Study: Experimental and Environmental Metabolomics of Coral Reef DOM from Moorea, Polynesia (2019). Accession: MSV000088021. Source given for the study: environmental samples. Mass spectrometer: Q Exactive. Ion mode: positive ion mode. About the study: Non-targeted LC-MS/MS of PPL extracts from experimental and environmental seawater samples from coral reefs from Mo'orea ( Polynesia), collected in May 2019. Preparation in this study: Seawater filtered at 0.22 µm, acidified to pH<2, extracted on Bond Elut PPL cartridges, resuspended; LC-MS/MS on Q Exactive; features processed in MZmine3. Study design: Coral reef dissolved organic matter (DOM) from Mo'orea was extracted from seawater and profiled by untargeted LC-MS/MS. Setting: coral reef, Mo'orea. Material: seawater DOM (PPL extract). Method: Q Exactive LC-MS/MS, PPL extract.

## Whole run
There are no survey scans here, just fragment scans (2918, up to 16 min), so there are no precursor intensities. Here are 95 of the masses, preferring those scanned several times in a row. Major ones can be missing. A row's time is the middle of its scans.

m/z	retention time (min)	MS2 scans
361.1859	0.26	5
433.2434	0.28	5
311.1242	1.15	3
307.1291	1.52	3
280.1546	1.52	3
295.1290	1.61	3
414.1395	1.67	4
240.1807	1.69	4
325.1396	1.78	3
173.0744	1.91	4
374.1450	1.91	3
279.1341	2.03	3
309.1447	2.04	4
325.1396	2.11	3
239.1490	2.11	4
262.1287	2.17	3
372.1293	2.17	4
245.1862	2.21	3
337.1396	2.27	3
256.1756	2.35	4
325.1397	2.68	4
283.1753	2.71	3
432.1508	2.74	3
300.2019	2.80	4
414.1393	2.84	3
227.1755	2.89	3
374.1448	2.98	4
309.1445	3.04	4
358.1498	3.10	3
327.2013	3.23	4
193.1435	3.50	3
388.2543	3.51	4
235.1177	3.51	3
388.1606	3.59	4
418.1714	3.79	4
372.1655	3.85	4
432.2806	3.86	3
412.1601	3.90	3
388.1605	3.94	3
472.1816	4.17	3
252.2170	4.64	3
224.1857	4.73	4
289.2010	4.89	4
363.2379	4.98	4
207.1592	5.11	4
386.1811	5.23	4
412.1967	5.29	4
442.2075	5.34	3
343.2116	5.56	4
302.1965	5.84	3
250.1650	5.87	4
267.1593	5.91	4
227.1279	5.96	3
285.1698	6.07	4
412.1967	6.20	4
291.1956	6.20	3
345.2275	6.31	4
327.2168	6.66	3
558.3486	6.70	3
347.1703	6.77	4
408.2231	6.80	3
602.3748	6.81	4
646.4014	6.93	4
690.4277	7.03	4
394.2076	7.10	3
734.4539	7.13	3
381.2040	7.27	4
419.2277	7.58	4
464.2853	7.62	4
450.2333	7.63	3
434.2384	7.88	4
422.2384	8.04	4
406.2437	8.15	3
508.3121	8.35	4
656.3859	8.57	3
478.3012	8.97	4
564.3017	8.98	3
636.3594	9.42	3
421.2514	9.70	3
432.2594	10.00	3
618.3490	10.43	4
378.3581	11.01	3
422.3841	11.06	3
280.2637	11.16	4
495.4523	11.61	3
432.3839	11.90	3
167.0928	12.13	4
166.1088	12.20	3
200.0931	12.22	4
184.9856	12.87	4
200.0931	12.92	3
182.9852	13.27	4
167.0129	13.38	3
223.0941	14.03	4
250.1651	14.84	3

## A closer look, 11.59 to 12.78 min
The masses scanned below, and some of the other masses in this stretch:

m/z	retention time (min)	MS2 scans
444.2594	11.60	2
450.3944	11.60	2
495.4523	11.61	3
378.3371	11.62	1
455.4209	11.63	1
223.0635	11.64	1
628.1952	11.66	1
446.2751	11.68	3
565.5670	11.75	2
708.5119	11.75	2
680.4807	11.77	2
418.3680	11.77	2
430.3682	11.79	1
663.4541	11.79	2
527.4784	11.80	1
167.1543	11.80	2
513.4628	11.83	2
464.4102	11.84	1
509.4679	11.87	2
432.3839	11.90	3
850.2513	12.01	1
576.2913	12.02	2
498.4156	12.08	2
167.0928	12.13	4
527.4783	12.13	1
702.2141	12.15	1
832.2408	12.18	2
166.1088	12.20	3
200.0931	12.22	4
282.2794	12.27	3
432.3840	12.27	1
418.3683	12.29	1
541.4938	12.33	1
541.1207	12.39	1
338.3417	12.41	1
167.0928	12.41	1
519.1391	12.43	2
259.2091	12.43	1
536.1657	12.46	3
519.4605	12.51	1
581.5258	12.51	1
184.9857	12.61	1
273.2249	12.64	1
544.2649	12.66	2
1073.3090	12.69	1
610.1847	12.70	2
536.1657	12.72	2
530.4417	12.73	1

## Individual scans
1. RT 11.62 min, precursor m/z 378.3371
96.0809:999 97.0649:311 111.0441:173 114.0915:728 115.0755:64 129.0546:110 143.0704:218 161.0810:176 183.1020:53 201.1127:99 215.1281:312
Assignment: Likely formula C24H43NO2 ([M+H]+, ion C24H44NO2+). (p = 0.74).
Assigned peaks: 96.0809 C6H10N+; 97.0649 C6H9O+; 111.0441 C6H7O2+; 114.0915 C6H12NO+; 115.0755 C6H11O2+

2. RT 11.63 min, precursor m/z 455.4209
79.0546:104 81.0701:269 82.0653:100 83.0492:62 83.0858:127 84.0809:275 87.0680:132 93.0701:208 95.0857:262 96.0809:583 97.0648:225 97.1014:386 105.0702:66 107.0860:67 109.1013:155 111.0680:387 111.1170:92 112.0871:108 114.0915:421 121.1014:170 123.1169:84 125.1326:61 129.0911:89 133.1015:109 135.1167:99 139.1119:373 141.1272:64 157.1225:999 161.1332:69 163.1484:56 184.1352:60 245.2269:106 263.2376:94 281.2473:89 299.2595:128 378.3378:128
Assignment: Best ion formula, uncertain: C27H55N2O3+. Another ion of the same compound would help confirm this. (p = 0.72).
Assigned peaks: 79.0546 C6H7+; 81.0701 C6H9+; 82.0653 C5H8N+; 83.0492 C5H7O+; 83.0858 C6H11+; 84.0809 C5H10N+; 93.0701 C7H9+; 95.0857 C7H11+; 96.0809 C6H10N+; 97.0648 C6H9O+; 97.1014 C7H13+; 105.0702 C8H9+; 107.0860 C8H11+; 109.1013 C8H13+; 111.1170 C8H15+; 114.0915 C6H12NO+; 121.1014 C9H13+; 123.1169 C9H15+; 125.1326 C9H17+; 129.0911 C7H13O2+; 133.1015 C10H13+; 135.1167 C10H15+; 139.1119 C9H15O+; 141.1272 C9H17O+; 157.1225 C9H17O2+; 161.1332 C12H17+; 163.1484 C12H19+; 245.2269 C18H29+; 281.2473 C18H33O2+; 378.3378 C24H44NO2+

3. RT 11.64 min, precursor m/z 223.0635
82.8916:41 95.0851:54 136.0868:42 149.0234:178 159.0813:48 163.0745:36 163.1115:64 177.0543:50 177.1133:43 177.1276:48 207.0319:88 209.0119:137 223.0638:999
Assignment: Small ions: 136.0868 C7H10N3+, 95.0851 C7H11+. No confident formula. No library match.

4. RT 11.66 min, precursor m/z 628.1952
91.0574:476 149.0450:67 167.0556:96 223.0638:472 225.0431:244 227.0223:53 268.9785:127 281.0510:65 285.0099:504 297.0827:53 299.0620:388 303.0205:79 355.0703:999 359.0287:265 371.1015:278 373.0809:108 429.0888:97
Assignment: Reads as siloxane background ion. (p = 0.95)

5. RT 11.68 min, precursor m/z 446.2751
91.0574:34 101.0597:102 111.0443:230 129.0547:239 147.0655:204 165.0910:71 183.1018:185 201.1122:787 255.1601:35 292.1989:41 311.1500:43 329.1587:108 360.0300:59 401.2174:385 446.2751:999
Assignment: Best ion formula, uncertain: C22H40NO8+. (p = 0.72).
Assigned peaks: 101.0597 C5H9O2+; 111.0443 C6H7O2+; 147.0655 C6H11O4+; 165.0910 C10H13O2+; 183.1018 C10H15O3+; 201.1122 C10H17O4+; 255.1601 C14H23O4+; 329.1587 C16H25O7+; 401.2174 C20H33O8+ (C2H7N lost); 446.2751 precursor

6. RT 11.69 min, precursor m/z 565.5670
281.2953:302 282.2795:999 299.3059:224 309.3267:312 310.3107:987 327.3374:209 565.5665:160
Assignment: Likely N-[2-(hexadecanoylamino)ethyl]octadecanamide, CCCCCCCCCCCCCCCCCC(=O)NCCNC(=O)CCCCCCCCCCCCCCC or a close isomer (C36H72N2O2, [M+H]+). (p = 0.73). Likely class: Fatty Acyls.
Assigned peaks: 281.2953 C18H37N2+; 282.2795 C18H36NO+; 299.3059 C18H39N2O+; 309.3267 C20H41N2+; 310.3107 C20H40NO+; 327.3374 C20H43N2O+; 565.5665 precursor

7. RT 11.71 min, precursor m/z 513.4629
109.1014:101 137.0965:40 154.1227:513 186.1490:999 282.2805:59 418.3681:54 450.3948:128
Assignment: Best ion formula, uncertain: C30H61N2O4+. (p = 0.85).
Assigned peaks: 109.1014 C8H13+; 137.0965 C9H13O+; 154.1227 C9H16NO+; 186.1490 C10H20NO2+; 418.3681 C27H48NO2+; 450.3948 C28H52NO3+

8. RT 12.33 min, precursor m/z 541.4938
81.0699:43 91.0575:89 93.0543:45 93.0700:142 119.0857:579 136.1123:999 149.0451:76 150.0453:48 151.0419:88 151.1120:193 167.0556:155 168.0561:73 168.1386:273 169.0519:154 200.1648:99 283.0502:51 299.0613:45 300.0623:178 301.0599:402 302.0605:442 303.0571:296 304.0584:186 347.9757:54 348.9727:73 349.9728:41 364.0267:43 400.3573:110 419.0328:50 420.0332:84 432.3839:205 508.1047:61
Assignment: Small ions: 168.1386 C10H18NO+, 151.1120 C10H15O+, 136.1123 C9H14N+, 119.0857 C9H11+, 93.0700 C7H9+. No confident formula. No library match.

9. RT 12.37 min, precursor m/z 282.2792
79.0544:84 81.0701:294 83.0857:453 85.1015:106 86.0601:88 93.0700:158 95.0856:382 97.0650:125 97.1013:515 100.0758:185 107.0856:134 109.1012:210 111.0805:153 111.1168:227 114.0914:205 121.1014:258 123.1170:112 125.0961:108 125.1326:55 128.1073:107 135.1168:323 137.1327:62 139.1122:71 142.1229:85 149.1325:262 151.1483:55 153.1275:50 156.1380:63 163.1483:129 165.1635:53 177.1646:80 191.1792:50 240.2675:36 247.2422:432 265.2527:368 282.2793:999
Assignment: A weak lead: FA 18:1 amide, C18H35NO, [M+H]+. (p = 0.64).
Assigned peaks: 79.0544 C6H7+; 81.0701 C6H9+; 83.0857 C6H11+; 85.1015 C6H13+; 86.0601 C4H8NO+; 93.0700 C7H9+; 95.0856 C7H11+; 97.0650 C6H9O+; 97.1013 C7H13+; 100.0758 C5H10NO+; 107.0856 C8H11+; 109.1012 C8H13+; 111.0805 C7H11O+; 111.1168 C8H15+; 114.0914 C6H12NO+; 121.1014 C9H13+; 123.1170 C9H15+; 125.0961 C8H13O+; 125.1326 C9H17+; 128.1073 C7H14NO+; 135.1168 C10H15+; 137.1327 C10H17+; 139.1122 C9H15O+; 142.1229 C8H16NO+; 149.1325 C11H17+; 151.1483 C11H19+; 153.1275 C10H17O+; 156.1380 C9H18NO+; 165.1635 C12H21+; 247.2422 C18H31+ (H2O + NH3 lost); 265.2527 C18H33O+ (NH3 lost); 282.2793 precursor

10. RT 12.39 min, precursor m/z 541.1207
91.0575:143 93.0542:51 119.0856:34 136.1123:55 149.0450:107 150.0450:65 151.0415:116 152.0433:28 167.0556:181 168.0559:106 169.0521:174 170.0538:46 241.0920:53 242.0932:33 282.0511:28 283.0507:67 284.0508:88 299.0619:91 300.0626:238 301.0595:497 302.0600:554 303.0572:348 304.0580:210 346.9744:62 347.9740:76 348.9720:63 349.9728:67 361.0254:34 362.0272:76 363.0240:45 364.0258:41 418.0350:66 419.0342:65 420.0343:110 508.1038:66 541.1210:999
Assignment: Small ions: 168.0559 C10H6N3+, 149.0450 C5H9O5+, 136.1123 C9H14N+, 119.0856 C9H11+, 93.0542 C3H9O3+. No confident formula. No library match.

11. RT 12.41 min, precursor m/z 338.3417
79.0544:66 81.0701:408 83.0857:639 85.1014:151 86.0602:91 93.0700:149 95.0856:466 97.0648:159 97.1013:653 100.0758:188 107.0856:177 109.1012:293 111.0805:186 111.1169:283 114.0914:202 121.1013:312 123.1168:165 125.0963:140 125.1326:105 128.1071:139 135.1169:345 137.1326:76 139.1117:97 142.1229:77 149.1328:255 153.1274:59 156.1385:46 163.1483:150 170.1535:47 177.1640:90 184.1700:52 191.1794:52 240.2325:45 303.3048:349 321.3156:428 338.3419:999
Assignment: Likely formula C22H43NO ([M+H]+, ion C22H44NO+). (p = 0.98). Likely class: Fatty Acyls.
Assigned peaks: 79.0544 C6H7+; 81.0701 C6H9+; 83.0857 C6H11+; 85.1014 C6H13+; 86.0602 C4H8NO+; 93.0700 C7H9+; 95.0856 C7H11+; 97.0648 C6H9O+; 97.1013 C7H13+; 100.0758 C5H10NO+; 107.0856 C8H11+; 109.1012 C8H13+; 111.0805 C7H11O+; 111.1169 C8H15+; 114.0914 C6H12NO+; 121.1013 C9H13+; 123.1168 C9H15+; 125.0963 C8H13O+; 125.1326 C9H17+; 128.1071 C7H14NO+; 135.1169 C10H15+; 137.1326 C10H17+; 139.1117 C9H15O+; 142.1229 C8H16NO+; 149.1328 C11H17+; 153.1274 C10H17O+; 156.1385 C9H18NO+; 163.1483 C12H19+; 170.1535 C10H20NO+; 177.1640 C13H21+; 184.1700 C11H22NO+; 240.2325 C15H30NO+ (C7H14 lost); 303.3048 C22H39+ (H2O + NH3 lost); 321.3156 C22H41O+ (NH3 lost); 338.3419 precursor

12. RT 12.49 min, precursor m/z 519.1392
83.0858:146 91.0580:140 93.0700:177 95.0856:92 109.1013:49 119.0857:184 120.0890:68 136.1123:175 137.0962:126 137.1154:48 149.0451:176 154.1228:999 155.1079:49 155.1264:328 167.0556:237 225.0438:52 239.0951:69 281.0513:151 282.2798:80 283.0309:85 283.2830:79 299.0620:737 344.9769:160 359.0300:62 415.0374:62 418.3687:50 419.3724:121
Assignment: Small ions: 154.1228 C9H16NO+, 137.0962 C9H13O+, 136.1123 C9H14N+, 119.0857 C9H11+, 95.0856 C7H11+, 93.0700 C7H9+, 83.0858 C6H11+. No confident formula. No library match.

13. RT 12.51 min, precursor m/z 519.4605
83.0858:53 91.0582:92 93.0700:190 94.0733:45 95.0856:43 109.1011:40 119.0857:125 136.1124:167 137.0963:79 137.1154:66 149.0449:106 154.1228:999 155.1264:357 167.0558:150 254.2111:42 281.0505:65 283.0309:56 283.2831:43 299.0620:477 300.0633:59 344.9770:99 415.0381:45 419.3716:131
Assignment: Small ions: 154.1228 C9H16NO+, 149.0449 C5H9O5+, 137.0963 C9H13O+, 136.1124 C9H14N+, 119.0857 C9H11+, 93.0700 C7H9+, 83.0858 C6H11+. No confident formula. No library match.

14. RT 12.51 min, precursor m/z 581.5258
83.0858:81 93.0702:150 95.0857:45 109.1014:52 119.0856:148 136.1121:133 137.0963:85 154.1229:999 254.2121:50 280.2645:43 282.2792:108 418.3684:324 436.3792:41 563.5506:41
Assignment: Formula candidates: C35H69N2O4+, score 0.69. Under C35H69N2O4+: assigned product ions: 436.3792 C27H50NO3+, 282.2792 C18H36NO+, 280.2645 C18H34NO+, 254.2121 C15H28NO2+, 154.1229 C9H16NO+, 137.0963 C9H13O+, 136.1121 C9H14N+, 119.0856 C9H11+, 109.1014 C8H13+, 95.0857 C7H11+, 93.0702 C7H9+, 83.0858 C6H11+. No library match.

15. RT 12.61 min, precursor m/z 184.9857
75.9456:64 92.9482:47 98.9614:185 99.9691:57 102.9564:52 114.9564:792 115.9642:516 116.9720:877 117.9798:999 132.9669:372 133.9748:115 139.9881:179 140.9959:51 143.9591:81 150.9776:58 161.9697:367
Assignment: Reads as inorganic or metal-containing ion. (p = 0.80)

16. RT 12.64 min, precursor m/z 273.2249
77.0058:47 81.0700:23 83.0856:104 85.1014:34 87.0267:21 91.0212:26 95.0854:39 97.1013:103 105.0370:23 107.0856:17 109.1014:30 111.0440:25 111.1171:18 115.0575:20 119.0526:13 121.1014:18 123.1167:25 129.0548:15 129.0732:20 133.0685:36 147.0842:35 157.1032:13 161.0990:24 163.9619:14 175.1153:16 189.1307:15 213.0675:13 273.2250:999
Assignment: Likely formula C16H32OS ([M+H]+, ion C16H33OS+). (p = 0.88).
Assigned peaks: 77.0058 C2H5OS+; 81.0700 C6H9+; 83.0856 C6H11+; 85.1014 C6H13+; 87.0267 C4H7S+; 91.0212 C3H7OS+; 95.0854 C7H11+; 97.1013 C7H13+; 105.0370 C4H9OS+; 107.0856 C8H11+; 109.1014 C8H13+; 111.1171 C8H15+; 115.0575 C6H11S+; 119.0526 C5H11OS+; 121.1014 C9H13+; 123.1167 C9H15+; 129.0732 C7H13S+; 133.0685 C6H13OS+; 147.0842 C7H15OS+; 161.0990 C8H17OS+; 175.1153 C9H19OS+ (C7H14 lost); 189.1307 C10H21OS+ (C6H12 lost); 273.2250 precursor

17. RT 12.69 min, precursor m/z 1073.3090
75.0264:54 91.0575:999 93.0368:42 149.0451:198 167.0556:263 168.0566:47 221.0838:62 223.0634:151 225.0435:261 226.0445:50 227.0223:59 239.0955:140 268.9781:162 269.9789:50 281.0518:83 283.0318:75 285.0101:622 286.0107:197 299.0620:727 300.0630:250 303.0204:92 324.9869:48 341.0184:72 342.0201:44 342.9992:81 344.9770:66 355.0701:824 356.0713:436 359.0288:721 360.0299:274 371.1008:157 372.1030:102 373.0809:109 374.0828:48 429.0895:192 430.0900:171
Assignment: Reads as siloxane background ion. (p = 0.95)

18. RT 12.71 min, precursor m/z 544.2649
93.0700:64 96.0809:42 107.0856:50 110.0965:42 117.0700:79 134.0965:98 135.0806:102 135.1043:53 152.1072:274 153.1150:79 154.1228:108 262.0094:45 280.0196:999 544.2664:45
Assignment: Small ions: 154.1228 C9H16NO+, 152.1072 C9H14NO+, 135.0806 C9H11O+, 134.0965 C9H12N+, 117.0700 C9H9+, 93.0700 C7H9+. No confident formula. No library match.

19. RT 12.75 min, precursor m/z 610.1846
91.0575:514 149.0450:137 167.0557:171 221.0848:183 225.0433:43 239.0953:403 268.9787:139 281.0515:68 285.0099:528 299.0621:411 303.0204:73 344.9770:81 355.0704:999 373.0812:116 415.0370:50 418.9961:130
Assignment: Reads as siloxane background ion. (p = 0.95)

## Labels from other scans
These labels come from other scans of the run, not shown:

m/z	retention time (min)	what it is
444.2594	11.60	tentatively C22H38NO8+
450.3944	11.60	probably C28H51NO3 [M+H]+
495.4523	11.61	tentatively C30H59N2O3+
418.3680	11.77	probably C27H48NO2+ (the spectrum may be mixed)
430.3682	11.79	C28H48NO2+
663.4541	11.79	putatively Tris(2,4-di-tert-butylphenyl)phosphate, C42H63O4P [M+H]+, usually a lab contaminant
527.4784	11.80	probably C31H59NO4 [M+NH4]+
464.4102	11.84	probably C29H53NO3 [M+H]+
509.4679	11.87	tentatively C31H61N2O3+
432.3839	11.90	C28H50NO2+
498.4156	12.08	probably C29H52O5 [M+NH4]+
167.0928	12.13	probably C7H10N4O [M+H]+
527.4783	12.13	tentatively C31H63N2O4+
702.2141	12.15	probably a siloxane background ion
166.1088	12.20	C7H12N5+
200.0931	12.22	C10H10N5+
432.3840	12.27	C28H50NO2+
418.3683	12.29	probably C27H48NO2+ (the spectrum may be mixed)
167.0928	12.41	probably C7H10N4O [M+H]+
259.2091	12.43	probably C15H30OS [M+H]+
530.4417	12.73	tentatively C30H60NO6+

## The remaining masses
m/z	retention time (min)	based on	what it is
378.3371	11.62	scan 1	probably C24H43NO2 [M+H]+
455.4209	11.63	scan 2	tentatively C27H55N2O3+
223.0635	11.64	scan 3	unknown
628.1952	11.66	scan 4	probably a siloxane background ion
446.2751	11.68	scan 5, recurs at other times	tentatively C22H40NO8+ (perhaps background, or a peak's tail)
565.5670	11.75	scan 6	likely N-[2-(hexadecanoylamino)ethyl]octadecanamide or an isomer, C36H72N2O2 [M+H]+, usually a lab contaminant
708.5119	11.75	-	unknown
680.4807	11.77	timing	probably [M+NH4]+ of the molecule that gives 663.4541 (putatively Tris(2,4-di-tert-butylphenyl)phosphate), usually a lab contaminant
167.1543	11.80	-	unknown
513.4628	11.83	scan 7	tentatively C30H61N2O4+
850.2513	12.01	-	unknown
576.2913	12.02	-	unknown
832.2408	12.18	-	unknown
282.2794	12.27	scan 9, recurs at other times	tentatively FA 18:1 amide, C18H35NO [M+H]+, usually a lab contaminant (perhaps background, or a peak's tail)
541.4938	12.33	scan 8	unknown
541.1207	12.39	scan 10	unknown
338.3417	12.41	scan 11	probably C22H43NO [M+H]+
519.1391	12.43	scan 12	unknown
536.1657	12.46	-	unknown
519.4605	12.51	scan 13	unknown
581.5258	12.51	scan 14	unknown
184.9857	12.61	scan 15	probably an inorganic or metal-containing ion
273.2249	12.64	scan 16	probably C16H32OS [M+H]+
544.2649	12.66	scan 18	unknown
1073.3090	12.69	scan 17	probably a siloxane background ion
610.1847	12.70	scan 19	probably a siloxane background ion
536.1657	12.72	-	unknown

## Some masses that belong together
- At 11.79 min, 2 masses probably come from one molecule, putatively Tris(2,4-di-tert-butylphenyl)phosphate (C42H63O4P), usually a lab contaminant: 663.4541 [M+H]+ and 680.4807 [M+NH4]+.